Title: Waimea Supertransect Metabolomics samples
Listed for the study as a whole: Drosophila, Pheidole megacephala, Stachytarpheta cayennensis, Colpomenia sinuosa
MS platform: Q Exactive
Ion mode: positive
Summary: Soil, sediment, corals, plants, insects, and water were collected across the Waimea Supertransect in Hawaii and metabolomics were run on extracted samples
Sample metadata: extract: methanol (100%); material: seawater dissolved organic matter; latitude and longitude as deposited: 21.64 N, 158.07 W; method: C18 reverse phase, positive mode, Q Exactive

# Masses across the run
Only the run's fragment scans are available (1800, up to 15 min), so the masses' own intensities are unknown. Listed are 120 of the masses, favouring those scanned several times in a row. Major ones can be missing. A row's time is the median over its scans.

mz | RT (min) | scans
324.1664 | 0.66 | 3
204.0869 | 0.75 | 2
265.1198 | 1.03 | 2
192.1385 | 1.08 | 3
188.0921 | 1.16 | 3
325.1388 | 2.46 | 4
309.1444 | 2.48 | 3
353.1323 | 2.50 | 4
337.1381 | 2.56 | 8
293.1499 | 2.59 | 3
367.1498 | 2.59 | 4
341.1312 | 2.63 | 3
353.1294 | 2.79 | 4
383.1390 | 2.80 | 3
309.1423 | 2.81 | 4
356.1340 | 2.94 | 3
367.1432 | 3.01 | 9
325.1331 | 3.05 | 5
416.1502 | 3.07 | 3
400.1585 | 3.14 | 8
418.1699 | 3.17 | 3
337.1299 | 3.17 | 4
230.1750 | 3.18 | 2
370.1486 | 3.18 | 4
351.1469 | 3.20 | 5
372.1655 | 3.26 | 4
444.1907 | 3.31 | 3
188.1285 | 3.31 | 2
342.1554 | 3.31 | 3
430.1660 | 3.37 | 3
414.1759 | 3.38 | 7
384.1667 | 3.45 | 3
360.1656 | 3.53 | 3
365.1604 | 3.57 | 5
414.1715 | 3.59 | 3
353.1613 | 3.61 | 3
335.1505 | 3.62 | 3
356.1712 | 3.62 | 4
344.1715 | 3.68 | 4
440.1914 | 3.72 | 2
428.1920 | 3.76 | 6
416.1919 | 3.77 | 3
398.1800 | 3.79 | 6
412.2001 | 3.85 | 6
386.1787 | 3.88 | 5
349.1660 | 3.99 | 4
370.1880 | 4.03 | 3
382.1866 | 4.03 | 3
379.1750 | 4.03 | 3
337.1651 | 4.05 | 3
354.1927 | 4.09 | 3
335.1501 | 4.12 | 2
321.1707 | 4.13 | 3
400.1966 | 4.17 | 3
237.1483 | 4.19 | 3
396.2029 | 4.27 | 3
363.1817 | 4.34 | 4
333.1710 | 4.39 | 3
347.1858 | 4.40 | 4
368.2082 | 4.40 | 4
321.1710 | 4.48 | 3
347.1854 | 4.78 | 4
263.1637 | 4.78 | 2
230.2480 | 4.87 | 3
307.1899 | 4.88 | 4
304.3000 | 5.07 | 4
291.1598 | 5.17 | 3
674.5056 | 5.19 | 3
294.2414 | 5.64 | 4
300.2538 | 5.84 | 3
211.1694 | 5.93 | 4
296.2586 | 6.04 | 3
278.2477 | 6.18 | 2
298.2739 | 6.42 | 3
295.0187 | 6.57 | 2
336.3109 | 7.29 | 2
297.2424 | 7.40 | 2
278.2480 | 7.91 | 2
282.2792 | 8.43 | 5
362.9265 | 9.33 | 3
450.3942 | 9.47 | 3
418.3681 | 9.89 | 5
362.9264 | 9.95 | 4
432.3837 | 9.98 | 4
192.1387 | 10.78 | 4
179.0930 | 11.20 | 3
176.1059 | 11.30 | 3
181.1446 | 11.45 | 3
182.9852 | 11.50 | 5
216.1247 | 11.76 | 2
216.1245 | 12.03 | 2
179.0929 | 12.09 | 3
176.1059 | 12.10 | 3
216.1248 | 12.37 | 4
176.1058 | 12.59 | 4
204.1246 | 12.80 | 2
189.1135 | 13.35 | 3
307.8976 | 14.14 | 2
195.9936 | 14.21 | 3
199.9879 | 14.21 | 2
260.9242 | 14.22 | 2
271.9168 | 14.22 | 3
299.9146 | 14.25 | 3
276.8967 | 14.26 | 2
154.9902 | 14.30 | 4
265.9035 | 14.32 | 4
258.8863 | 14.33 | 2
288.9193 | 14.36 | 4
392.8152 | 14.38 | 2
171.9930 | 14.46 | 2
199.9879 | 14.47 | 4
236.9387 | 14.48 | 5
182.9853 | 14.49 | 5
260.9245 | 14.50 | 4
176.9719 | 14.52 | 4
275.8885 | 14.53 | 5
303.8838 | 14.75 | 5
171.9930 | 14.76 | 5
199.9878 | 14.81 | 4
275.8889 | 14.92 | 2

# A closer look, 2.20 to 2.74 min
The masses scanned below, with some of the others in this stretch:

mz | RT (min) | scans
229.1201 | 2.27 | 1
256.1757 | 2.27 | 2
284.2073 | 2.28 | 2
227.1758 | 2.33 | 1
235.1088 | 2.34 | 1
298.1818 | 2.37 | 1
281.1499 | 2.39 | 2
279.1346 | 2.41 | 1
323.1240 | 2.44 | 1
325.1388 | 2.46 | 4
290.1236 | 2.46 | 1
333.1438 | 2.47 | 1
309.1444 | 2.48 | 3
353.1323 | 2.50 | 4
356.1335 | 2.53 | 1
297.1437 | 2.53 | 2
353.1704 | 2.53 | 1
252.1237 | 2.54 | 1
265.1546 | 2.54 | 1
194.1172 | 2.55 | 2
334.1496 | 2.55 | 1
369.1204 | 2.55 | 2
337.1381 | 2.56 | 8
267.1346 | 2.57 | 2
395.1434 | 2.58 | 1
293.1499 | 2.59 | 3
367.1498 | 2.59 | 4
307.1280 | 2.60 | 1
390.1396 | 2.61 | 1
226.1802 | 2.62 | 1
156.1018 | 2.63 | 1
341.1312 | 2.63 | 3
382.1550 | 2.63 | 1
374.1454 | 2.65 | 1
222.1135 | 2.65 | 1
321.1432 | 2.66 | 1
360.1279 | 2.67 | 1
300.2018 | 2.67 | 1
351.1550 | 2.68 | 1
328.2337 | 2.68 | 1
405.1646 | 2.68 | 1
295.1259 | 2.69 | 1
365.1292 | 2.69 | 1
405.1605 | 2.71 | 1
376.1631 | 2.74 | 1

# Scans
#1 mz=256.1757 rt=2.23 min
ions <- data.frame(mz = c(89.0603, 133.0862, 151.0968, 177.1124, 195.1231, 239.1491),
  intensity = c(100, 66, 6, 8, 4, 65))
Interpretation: pentaethylene glycol, OCCOCCOCCOCCOCCO; C10H22O6, [M+NH4]+. No standard was run. Class: Organooxygen compounds.
Peaks:
89.0603 C4H9O2+ (*CCOCCO)
133.0862 C6H13O3+ (*CCOCCOCCO)
151.0968 C6H15O4+ (*OCCOCCOCCO)
177.1124 C8H17O4+ (*CCOCCOCCOCCO)
195.1231 C8H19O5+ (*OCCOCCOCCOCCO)
239.1491 C10H23O6+ (NH3 lost)
Structure candidates for C10H22O6 [M+NH4]+, most likely first:
pentaethylene glycol, OCCOCCOCCOCCOCCO (0.91)
none of these (0.09)

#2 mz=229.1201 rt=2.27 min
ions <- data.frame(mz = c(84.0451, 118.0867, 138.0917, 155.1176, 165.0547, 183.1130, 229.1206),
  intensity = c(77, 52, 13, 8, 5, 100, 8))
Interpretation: Formula C10H16N2O4, ion [M+H]+. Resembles Pyroglutamylvaline (CC(C)C(NC(=O)C1CCC(=O)N1)C(=O)O) but not peak for peak; possibly an isomer. Class: Organic acids and derivatives / Carboxylic acids and derivatives.
Peaks:
84.0451 C4H6NO+
118.0867 C5H12NO2+
138.0917 C8H12NO+ (C2H5NO3 lost)
155.1176 C8H15N2O+ (C2H2O3 lost)
183.1130 C9H15N2O2+ (CH2O2 lost)
229.1206 C10H17N2O4+ precursor

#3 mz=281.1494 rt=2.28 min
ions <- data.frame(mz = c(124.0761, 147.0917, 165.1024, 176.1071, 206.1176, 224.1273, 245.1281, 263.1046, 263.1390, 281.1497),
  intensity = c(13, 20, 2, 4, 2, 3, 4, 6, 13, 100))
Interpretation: Tentative composition C14H21N2O4+.
Peaks:
124.0761 C7H10NO+
147.0917 C9H11N2+
165.1024 C9H13N2O+
176.1071 C11H14NO+
206.1176 C12H16NO2+ (C2H5NO2 lost)
245.1281 C14H17N2O2+ (2 H2O lost)
263.1390 C14H19N2O3+ (H2O lost)
281.1497 C14H21N2O4+ precursor

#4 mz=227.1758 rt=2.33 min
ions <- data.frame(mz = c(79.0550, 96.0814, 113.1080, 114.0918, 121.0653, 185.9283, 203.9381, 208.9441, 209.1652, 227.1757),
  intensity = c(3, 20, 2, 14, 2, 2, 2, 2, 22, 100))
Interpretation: Ion formula C12H23N2O2+; adduct and structure open.
Peaks:
79.0550 C6H7+
96.0814 C6H10N+
113.1080 C6H13N2+
114.0918 C6H12NO+
121.0653 C8H9O+
209.1652 C12H21N2O+ (H2O lost)
227.1757 C12H23N2O2+ precursor

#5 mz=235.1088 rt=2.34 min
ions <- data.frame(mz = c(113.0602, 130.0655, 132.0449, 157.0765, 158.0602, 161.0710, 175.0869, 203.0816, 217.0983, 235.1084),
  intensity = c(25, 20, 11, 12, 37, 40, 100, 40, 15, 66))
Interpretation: Ion formula C12H15N2O3+; adduct and structure open.
Peaks:
113.0602 C6H9O2+
130.0655 C9H8N+
132.0449 C8H6NO+
157.0765 C10H9N2+ (C2H6O3 lost)
158.0602 C10H8NO+ (C2H7NO2 lost)
161.0710 C9H9N2O+ (C3H6O2 lost)
175.0869 C10H11N2O+ (C2H4O2 lost)
203.0816 C11H11N2O2+ (CH4O lost)
217.0983 C12H13N2O2+ (H2O lost)
235.1084 C12H15N2O3+ precursor

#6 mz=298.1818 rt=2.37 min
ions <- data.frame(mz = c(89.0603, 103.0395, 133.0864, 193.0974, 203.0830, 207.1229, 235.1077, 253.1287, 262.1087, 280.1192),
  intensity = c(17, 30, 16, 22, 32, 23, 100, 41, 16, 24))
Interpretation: Small ions: 89.0603 C4H9O2+. No formula scored well. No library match.

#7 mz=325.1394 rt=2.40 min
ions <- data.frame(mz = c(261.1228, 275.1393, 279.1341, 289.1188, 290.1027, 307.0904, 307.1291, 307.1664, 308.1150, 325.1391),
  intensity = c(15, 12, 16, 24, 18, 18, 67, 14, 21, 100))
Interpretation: Ion formula C15H21N2O6+; adduct and structure open.
Peaks:
261.1228 C14H17N2O3+ (CH2O2 + H2O lost)
279.1341 C14H19N2O4+ (CH2O2 lost)
289.1188 C15H17N2O4+ (2 H2O lost)
290.1027 C15H16NO5+ (H2O + NH3 lost)
307.1291 C15H19N2O5+ (H2O lost)
308.1150 C15H18NO6+ (NH3 lost)
325.1391 C15H21N2O6+ precursor

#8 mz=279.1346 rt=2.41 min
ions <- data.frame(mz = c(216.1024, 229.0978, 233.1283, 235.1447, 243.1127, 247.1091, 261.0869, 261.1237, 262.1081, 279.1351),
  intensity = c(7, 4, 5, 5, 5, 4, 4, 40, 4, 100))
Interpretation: Ion formula C14H19N2O4+; adduct and structure open.
Peaks:
216.1024 C13H14NO2+ (CH5NO2 lost)
229.0978 C13H13N2O2+
233.1283 C13H17N2O2+ (CH2O2 lost)
235.1447 C13H19N2O2+ (CO2 lost)
243.1127 C14H15N2O2+ (2 H2O lost)
247.1091 C13H15N2O3+ (CH4O lost)
261.1237 C14H17N2O3+ (H2O lost)
262.1081 C14H16NO4+ (NH3 lost)
279.1351 C14H19N2O4+ precursor

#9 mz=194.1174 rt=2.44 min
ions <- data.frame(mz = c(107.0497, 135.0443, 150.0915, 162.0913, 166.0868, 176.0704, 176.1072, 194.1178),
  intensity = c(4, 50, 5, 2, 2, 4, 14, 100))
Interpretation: Likely formula C11H15NO2 ([M+H]+, ion C11H16NO2+).
Peaks:
107.0497 C7H7O+ (C4H9NO lost)
135.0443 C8H7O2+ (C3H9N lost)
150.0915 C9H12NO+ (C2H4O lost)
162.0913 C10H12NO+ (CH4O lost)
166.0868 C9H12NO2+ (C2H4 lost)
176.1072 C11H14NO+ (H2O lost)
194.1178 C11H16NO2+ precursor
Structure candidates for C11H15NO2 [M+H]+, most likely first:
2-phenyl-2-(propylamino)acetic acid, CCCNC(C(=O)O)c1ccccc1 (0.14)
2-phenyl-2-(trimethylazaniumyl)acetate, C[N+](C)(C)C(C(=O)[O-])c1ccccc1 (0.07)
none of these (0.79)

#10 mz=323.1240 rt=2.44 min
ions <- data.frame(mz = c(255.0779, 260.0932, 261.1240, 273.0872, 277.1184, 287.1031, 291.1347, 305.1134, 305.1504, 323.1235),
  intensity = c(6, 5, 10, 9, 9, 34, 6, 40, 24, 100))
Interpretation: Likely formula C15H18N2O6 ([M+H]+, ion C15H19N2O6+).
Peaks:
255.0779 C14H11N2O3+
260.0932 C14H14NO4+ (CH5NO2 lost)
261.1240 C14H17N2O3+ (CH2O3 lost)
273.0872 C14H13N2O4+
277.1184 C14H17N2O4+ (CH2O2 lost)
287.1031 C15H15N2O4+ (2 H2O lost)
305.1134 C15H17N2O5+ (H2O lost)
323.1235 C15H19N2O6+ precursor

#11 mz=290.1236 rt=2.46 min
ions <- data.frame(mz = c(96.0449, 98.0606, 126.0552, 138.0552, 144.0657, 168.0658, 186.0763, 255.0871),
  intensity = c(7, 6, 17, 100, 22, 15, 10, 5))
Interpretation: Ion formula C12H20NO7+; adduct and structure open. Class: Organooxygen compounds.
Peaks:
96.0449 C5H6NO+
98.0606 C5H8NO+
126.0552 C6H8NO2+
138.0552 C7H8NO2+
144.0657 C6H10NO3+
168.0658 C8H10NO3+
186.0763 C8H12NO4+
255.0871 C12H15O6+ (H2O + NH3 lost)

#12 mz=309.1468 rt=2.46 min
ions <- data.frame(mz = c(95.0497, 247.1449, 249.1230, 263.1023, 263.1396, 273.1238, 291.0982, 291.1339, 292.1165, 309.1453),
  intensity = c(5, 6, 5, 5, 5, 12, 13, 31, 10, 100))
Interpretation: Ion formula C15H21N2O5+; adduct and structure open.
Peaks:
95.0497 C6H7O+
247.1449 C14H19N2O2+ (CH2O3 lost)
249.1230 C13H17N2O3+ (C2H4O2 lost)
263.1023 C13H15N2O4+ (C2H6O lost)
263.1396 C14H19N2O3+ (CH2O2 lost)
273.1238 C15H17N2O3+ (2 H2O lost)
291.1339 C15H19N2O4+ (H2O lost)
309.1453 C15H21N2O5+ precursor

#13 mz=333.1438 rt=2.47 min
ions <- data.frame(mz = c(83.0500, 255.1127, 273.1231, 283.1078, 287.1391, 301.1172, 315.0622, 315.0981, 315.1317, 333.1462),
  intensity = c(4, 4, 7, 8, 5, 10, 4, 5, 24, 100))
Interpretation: Ion formula C17H21N2O5+; adduct and structure open. A better scan would help confirm this.
Peaks:
83.0500 C5H7O+
255.1127 C15H15N2O2+ (C2H6O3 lost)
273.1231 C15H17N2O3+ (C2H4O2 lost)
283.1078 C16H15N2O3+
287.1391 C16H19N2O3+ (CH2O2 lost)
333.1462 C17H21N2O5+ precursor

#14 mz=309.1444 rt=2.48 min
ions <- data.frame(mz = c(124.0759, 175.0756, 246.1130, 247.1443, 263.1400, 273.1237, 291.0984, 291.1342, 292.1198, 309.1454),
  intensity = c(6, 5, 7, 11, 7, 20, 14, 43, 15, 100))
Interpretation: Ion formula C15H21N2O5+; adduct and structure open.
Peaks:
124.0759 C7H10NO+
175.0756 C11H11O2+
246.1130 C14H16NO3+ (CH5NO2 lost)
247.1443 C14H19N2O2+ (CH2O3 lost)
263.1400 C14H19N2O3+ (CH2O2 lost)
273.1237 C15H17N2O3+ (2 H2O lost)
291.1342 C15H19N2O4+ (H2O lost)
292.1198 C15H18NO5+ (NH3 lost)
309.1454 C15H21N2O5+ precursor

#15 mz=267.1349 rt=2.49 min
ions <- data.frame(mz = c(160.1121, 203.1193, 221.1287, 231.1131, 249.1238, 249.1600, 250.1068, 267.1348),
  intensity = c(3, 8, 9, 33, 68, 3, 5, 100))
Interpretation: Likely formula C13H18N2O4 ([M+H]+, ion C13H19N2O4+).
Peaks:
160.1121 C11H14N+
203.1193 C12H15N2O+ (CH2O2 + H2O lost)
221.1287 C12H17N2O2+ (CH2O2 lost)
231.1131 C13H15N2O2+ (2 H2O lost)
249.1238 C13H17N2O3+ (H2O lost)
250.1068 C13H16NO4+ (NH3 lost)
267.1348 C13H19N2O4+ precursor

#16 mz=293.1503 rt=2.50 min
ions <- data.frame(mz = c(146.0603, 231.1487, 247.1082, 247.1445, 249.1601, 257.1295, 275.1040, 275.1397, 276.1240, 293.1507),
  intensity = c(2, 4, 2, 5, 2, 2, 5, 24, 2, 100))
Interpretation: Ion formula C15H21N2O4+; adduct and structure open.
Peaks:
146.0603 C9H8NO+
231.1487 C14H19N2O+ (CH2O3 lost)
247.1082 C13H15N2O3+ (C2H6O lost)
247.1445 C14H19N2O2+ (CH2O2 lost)
249.1601 C14H21N2O2+ (CO2 lost)
257.1295 C15H17N2O2+ (2 H2O lost)
275.1397 C15H19N2O3+ (H2O lost)
276.1240 C15H18NO4+ (NH3 lost)
293.1507 C15H21N2O4+ precursor

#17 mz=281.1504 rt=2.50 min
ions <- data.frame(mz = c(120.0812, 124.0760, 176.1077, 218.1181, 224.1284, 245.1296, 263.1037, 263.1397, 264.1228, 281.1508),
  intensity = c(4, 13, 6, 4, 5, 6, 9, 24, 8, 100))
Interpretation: Ion formula C14H21N2O4+; adduct and structure open.
Peaks:
120.0812 C8H10N+
124.0760 C7H10NO+
176.1077 C11H14NO+
218.1181 C13H16NO2+ (CH5NO2 lost)
224.1284 C12H18NO3+ (C2H3NO lost)
245.1296 C14H17N2O2+ (2 H2O lost)
263.1397 C14H19N2O3+ (H2O lost)
264.1228 C14H18NO4+ (NH3 lost)
281.1508 C14H21N2O4+ precursor

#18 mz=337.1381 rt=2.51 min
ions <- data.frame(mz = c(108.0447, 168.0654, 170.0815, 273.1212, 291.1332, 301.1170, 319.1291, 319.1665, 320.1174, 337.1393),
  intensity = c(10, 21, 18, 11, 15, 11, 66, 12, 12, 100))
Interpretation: Ion formula C16H21N2O6+; adduct and structure open.
Peaks:
108.0447 C6H6NO+
168.0654 C8H10NO3+
170.0815 C8H12NO3+
273.1212 C12H19NO6+•
291.1332 C15H19N2O4+ (CH2O2 lost)
319.1291 C16H19N2O5+ (H2O lost)
337.1393 C16H21N2O6+ precursor

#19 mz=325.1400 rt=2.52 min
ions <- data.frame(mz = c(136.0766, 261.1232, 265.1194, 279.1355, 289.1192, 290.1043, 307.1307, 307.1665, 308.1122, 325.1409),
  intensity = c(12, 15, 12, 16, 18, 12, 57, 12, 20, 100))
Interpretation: Ion formula C15H21N2O6+; adduct and structure open.
Peaks:
136.0766 C8H10NO+
261.1232 C14H17N2O3+ (CH2O2 + H2O lost)
265.1194 C13H17N2O4+ (C2H4O2 lost)
279.1355 C14H19N2O4+ (CH2O2 lost)
289.1192 C15H17N2O4+ (2 H2O lost)
290.1043 C15H16NO5+ (H2O + NH3 lost)
307.1307 C15H19N2O5+ (H2O lost)
308.1122 C15H18NO6+ (NH3 lost)
325.1409 C15H21N2O6+ precursor

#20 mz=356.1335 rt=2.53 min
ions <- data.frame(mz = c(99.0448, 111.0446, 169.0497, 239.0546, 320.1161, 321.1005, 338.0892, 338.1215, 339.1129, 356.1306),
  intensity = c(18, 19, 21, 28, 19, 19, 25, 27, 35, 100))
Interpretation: Tentative composition C14H23NNaO8+. Another ion of the same compound would help confirm this.
Peaks:
99.0448 C5H7O2+
111.0446 C6H7O2+
169.0497 C8H9O4+
338.1215 C14H21NNaO7+ (H2O lost)
356.1306 C14H23NNaO8+ precursor

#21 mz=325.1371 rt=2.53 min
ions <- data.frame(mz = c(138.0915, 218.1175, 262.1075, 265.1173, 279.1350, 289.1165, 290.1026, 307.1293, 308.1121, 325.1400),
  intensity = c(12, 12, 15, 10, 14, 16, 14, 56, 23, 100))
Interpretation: Ion formula C15H21N2O6+; adduct and structure open.
Peaks:
138.0915 C8H12NO+
218.1175 C13H16NO2+
262.1075 C14H16NO4+ (CH5NO2 lost)
279.1350 C14H19N2O4+ (CH2O2 lost)
290.1026 C15H16NO5+ (H2O + NH3 lost)
307.1293 C15H19N2O5+ (H2O lost)
308.1121 C15H18NO6+ (NH3 lost)
325.1400 C15H21N2O6+ precursor

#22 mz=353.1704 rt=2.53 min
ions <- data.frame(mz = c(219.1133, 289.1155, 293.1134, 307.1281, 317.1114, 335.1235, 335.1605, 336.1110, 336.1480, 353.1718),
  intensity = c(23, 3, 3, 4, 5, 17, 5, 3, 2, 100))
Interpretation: Neutral losses: H2O to 335.1605, C2H6O to 307.1281. No formula scored well. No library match.

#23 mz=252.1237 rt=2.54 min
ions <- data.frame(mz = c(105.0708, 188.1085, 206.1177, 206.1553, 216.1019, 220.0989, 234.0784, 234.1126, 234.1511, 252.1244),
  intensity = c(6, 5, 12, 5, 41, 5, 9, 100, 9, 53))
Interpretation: Ion formula C13H18NO4+; adduct and structure open.
Peaks:
105.0708 C8H9+
188.1085 C12H14NO+ (CH2O2 + H2O lost)
206.1177 C12H16NO2+ (CH2O2 lost)
216.1019 C13H14NO2+ (2 H2O lost)
220.0989 C12H14NO3+ (CH4O lost)
234.1126 C13H16NO3+ (H2O lost)
252.1244 C13H18NO4+ precursor

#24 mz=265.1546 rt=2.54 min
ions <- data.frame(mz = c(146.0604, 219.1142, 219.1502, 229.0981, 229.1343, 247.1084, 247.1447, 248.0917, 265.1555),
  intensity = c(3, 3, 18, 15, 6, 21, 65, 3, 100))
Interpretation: Ion formula C14H21N2O3+; adduct and structure open.
Peaks:
146.0604 C9H8NO+
219.1142 C12H15N2O2+ (C2H6O lost)
219.1502 C13H19N2O+ (CH2O2 lost)
229.1343 C14H17N2O+ (2 H2O lost)
247.1447 C14H19N2O2+ (H2O lost)
265.1555 C14H21N2O3+ precursor

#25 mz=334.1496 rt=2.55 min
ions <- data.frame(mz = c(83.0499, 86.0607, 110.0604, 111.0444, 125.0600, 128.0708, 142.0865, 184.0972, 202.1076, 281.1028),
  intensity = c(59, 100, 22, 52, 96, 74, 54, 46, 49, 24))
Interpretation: Ion formula C14H24NO8+; adduct and structure open.
Peaks:
83.0499 C5H7O+
111.0444 C6H7O2+
125.0600 C7H9O2+
184.0972 C9H14NO3+
202.1076 C9H16NO4+
281.1028 C14H17O6+ (2 H2O + NH3 lost)

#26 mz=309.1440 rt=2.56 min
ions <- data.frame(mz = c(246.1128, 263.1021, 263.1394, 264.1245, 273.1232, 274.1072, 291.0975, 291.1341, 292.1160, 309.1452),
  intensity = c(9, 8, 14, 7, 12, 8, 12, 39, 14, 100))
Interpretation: Ion formula C15H21N2O5+; adduct and structure open.
Peaks:
246.1128 C14H16NO3+ (CH5NO2 lost)
263.1021 C13H15N2O4+ (C2H6O lost)
263.1394 C14H19N2O3+ (CH2O2 lost)
264.1245 C14H18NO4+ (CH3NO lost)
273.1232 C15H17N2O3+ (2 H2O lost)
274.1072 C15H16NO4+ (H2O + NH3 lost)
291.1341 C15H19N2O4+ (H2O lost)
309.1452 C15H21N2O5+ precursor

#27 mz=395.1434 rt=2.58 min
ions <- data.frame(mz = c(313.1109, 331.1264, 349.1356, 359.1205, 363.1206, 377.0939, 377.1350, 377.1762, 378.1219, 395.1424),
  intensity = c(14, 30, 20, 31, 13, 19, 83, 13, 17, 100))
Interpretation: Neutral losses: H2O to 377.1350, CH2O2 + H2O to 331.1264. No formula scored well. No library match.

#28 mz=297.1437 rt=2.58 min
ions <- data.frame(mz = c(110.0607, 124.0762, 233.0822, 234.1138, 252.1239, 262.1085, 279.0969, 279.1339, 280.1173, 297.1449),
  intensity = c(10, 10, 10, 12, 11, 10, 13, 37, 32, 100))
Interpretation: Ion formula C14H21N2O5+; adduct and structure open.
Peaks:
110.0607 C6H8NO+
124.0762 C7H10NO+
233.0822 C13H13O4+
234.1138 C13H16NO3+ (CH5NO2 lost)
252.1239 C13H18NO4+ (CH3NO lost)
262.1085 C14H16NO4+ (H2O + NH3 lost)
279.1339 C14H19N2O4+ (H2O lost)
280.1173 C14H18NO5+ (NH3 lost)
297.1449 C14H21N2O5+ precursor

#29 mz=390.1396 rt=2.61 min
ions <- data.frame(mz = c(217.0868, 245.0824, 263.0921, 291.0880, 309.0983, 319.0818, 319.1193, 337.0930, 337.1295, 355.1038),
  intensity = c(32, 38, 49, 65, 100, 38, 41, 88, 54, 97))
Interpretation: Likely formula C16H20O10 ([M+NH4]+, ion C16H24NO10+).
Peaks:
217.0868 C13H13O3+
245.0824 C14H13O4+
263.0921 C14H15O5+
291.0880 C15H15O6+
309.0983 C15H17O7+
319.0818 C16H15O7+
337.0930 C16H17O8+ (2 H2O + NH3 lost)
355.1038 C16H19O9+ (H2O + NH3 lost)

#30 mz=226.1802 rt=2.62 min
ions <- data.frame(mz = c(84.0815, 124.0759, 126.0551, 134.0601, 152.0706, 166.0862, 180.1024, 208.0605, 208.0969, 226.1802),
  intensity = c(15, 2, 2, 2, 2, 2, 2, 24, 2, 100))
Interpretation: Tentative composition C13H24NO2+.

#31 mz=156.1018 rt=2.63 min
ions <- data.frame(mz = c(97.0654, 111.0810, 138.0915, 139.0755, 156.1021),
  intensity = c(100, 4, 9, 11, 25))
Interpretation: Ion formula C8H14NO2+; adduct and structure open.
Peaks:
97.0654 C6H9O+ (C2H5NO lost)
111.0810 C7H11O+ (CH3NO lost)
138.0915 C8H12NO+ (H2O lost)
139.0755 C8H11O2+ (NH3 lost)
156.1021 C8H14NO2+ precursor

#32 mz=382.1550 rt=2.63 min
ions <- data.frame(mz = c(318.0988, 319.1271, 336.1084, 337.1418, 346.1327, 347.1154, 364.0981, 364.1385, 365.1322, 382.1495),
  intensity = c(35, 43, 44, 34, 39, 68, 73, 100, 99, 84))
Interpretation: No formula scored well. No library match.

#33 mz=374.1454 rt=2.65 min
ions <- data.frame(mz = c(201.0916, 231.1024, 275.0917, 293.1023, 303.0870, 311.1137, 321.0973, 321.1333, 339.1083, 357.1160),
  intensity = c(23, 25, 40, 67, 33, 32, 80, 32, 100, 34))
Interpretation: Likely formula C16H20O9 ([M+NH4]+, ion C16H24NO9+).
Peaks:
201.0916 C13H13O2+
231.1024 C14H15O3+
275.0917 C15H15O5+
293.1023 C15H17O6+
303.0870 C16H15O6+
311.1137 C15H19O7+ (CH5NO2 lost)
321.0973 C16H17O7+ (2 H2O + NH3 lost)
339.1083 C16H19O8+ (H2O + NH3 lost)

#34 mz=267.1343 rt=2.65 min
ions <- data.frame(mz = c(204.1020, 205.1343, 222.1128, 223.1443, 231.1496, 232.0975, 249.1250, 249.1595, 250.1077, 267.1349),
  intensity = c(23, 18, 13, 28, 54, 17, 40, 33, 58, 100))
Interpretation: Tentative composition C13H19N2O4+. A better scan would help confirm this.
Peaks:
204.1020 C12H14NO2+ (CH5NO2 lost)
205.1343 C12H17N2O+ (CH2O3 lost)
222.1128 C12H16NO3+ (CH3NO lost)
223.1443 C12H19N2O2+ (CO2 lost)
232.0975 C13H14NO3+ (H2O + NH3 lost)
249.1250 C13H17N2O3+ (H2O lost)
250.1077 C13H16NO4+ (NH3 lost)
267.1349 C13H19N2O4+ precursor

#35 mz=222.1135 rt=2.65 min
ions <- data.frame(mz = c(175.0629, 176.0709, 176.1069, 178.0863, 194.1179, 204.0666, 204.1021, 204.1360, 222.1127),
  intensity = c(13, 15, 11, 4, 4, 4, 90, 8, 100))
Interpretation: Ion formula C12H16NO3+; adduct and structure open.
Peaks:
175.0629 C10H9NO2+•
176.0709 C10H10NO2+ (C2H6O lost)
176.1069 C11H14NO+ (CH2O2 lost)
178.0863 C10H12NO2+ (C2H4O lost)
194.1179 C11H16NO2+ (CO lost)
204.1021 C12H14NO2+ (H2O lost)
222.1127 C12H16NO3+ precursor

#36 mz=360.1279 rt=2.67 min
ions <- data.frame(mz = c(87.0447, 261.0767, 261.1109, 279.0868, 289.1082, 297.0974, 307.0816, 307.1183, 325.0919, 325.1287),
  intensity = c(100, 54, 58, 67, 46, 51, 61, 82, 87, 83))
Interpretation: Likely formula C15H18O9 ([M+NH4]+, ion C15H22NO9+).
Peaks:
87.0447 C4H7O2+
261.0767 C14H13O5+
279.0868 C14H15O6+
297.0974 C14H17O7+ (CH5NO2 lost)
307.0816 C15H15O7+ (2 H2O + NH3 lost)
325.0919 C15H17O8+ (H2O + NH3 lost)

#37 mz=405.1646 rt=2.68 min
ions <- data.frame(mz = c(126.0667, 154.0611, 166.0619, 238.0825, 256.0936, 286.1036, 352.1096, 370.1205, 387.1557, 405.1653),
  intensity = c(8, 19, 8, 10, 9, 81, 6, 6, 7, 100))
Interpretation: Small ions: 154.0611 C6H8N3O2+. No formula scored well. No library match.

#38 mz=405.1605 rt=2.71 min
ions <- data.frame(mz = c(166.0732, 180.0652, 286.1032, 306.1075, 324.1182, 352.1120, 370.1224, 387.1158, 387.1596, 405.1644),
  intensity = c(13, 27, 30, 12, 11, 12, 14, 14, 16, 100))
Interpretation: No formula scored well. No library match.

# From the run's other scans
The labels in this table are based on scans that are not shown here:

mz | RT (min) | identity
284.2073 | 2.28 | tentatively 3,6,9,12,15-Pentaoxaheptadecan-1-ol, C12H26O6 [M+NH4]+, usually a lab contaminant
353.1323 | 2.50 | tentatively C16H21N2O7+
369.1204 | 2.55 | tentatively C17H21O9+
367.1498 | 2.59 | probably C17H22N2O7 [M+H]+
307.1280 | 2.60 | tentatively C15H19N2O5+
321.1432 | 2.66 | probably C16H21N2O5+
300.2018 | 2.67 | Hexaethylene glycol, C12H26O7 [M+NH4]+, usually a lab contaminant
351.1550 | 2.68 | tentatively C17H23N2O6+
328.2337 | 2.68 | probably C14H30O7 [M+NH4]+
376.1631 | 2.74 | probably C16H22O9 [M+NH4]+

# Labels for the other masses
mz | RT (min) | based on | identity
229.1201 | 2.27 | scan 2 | tentatively Pyroglutamylvaline or an isomer, C10H16N2O4 [M+H]+
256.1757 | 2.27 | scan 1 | pentaethylene glycol, C10H22O6 [M+NH4]+, usually a lab contaminant
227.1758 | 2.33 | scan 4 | C12H23N2O2+
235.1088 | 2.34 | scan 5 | C12H15N2O3+
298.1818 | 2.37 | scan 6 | unassigned
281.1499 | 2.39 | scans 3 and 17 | tentatively C14H21N2O4+
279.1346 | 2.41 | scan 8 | C14H19N2O4+
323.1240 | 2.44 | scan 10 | probably C15H18N2O6 [M+H]+
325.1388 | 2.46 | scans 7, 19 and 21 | C15H21N2O6+
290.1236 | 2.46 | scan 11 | C12H20NO7+
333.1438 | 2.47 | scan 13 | probably C17H21N2O5+
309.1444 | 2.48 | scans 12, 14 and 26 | C15H21N2O5+
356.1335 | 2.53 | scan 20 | tentatively C14H23NNaO8+
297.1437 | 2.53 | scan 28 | C14H21N2O5+
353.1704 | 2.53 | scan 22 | unassigned
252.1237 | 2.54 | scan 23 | C13H18NO4+
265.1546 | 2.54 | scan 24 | C14H21N2O3+
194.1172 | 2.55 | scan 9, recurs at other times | probably C11H15NO2 [M+H]+ (perhaps background, or a peak's tail)
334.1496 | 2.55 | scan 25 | C14H24NO8+
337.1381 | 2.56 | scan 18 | C16H21N2O6+
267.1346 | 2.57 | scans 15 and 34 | probably C13H18N2O4 [M+H]+
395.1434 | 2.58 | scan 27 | unassigned
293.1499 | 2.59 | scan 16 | C15H21N2O4+
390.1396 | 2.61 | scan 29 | probably C16H20O10 [M+NH4]+
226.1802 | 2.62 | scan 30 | tentatively C13H24NO2+
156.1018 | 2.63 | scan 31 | C8H14NO2+
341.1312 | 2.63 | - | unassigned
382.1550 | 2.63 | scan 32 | unassigned
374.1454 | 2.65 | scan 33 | probably C16H20O9 [M+NH4]+
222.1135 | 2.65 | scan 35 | C12H16NO3+
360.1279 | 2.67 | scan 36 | probably C15H18O9 [M+NH4]+
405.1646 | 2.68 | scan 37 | unassigned
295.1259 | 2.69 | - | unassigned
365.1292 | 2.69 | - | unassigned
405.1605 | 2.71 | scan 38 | unassigned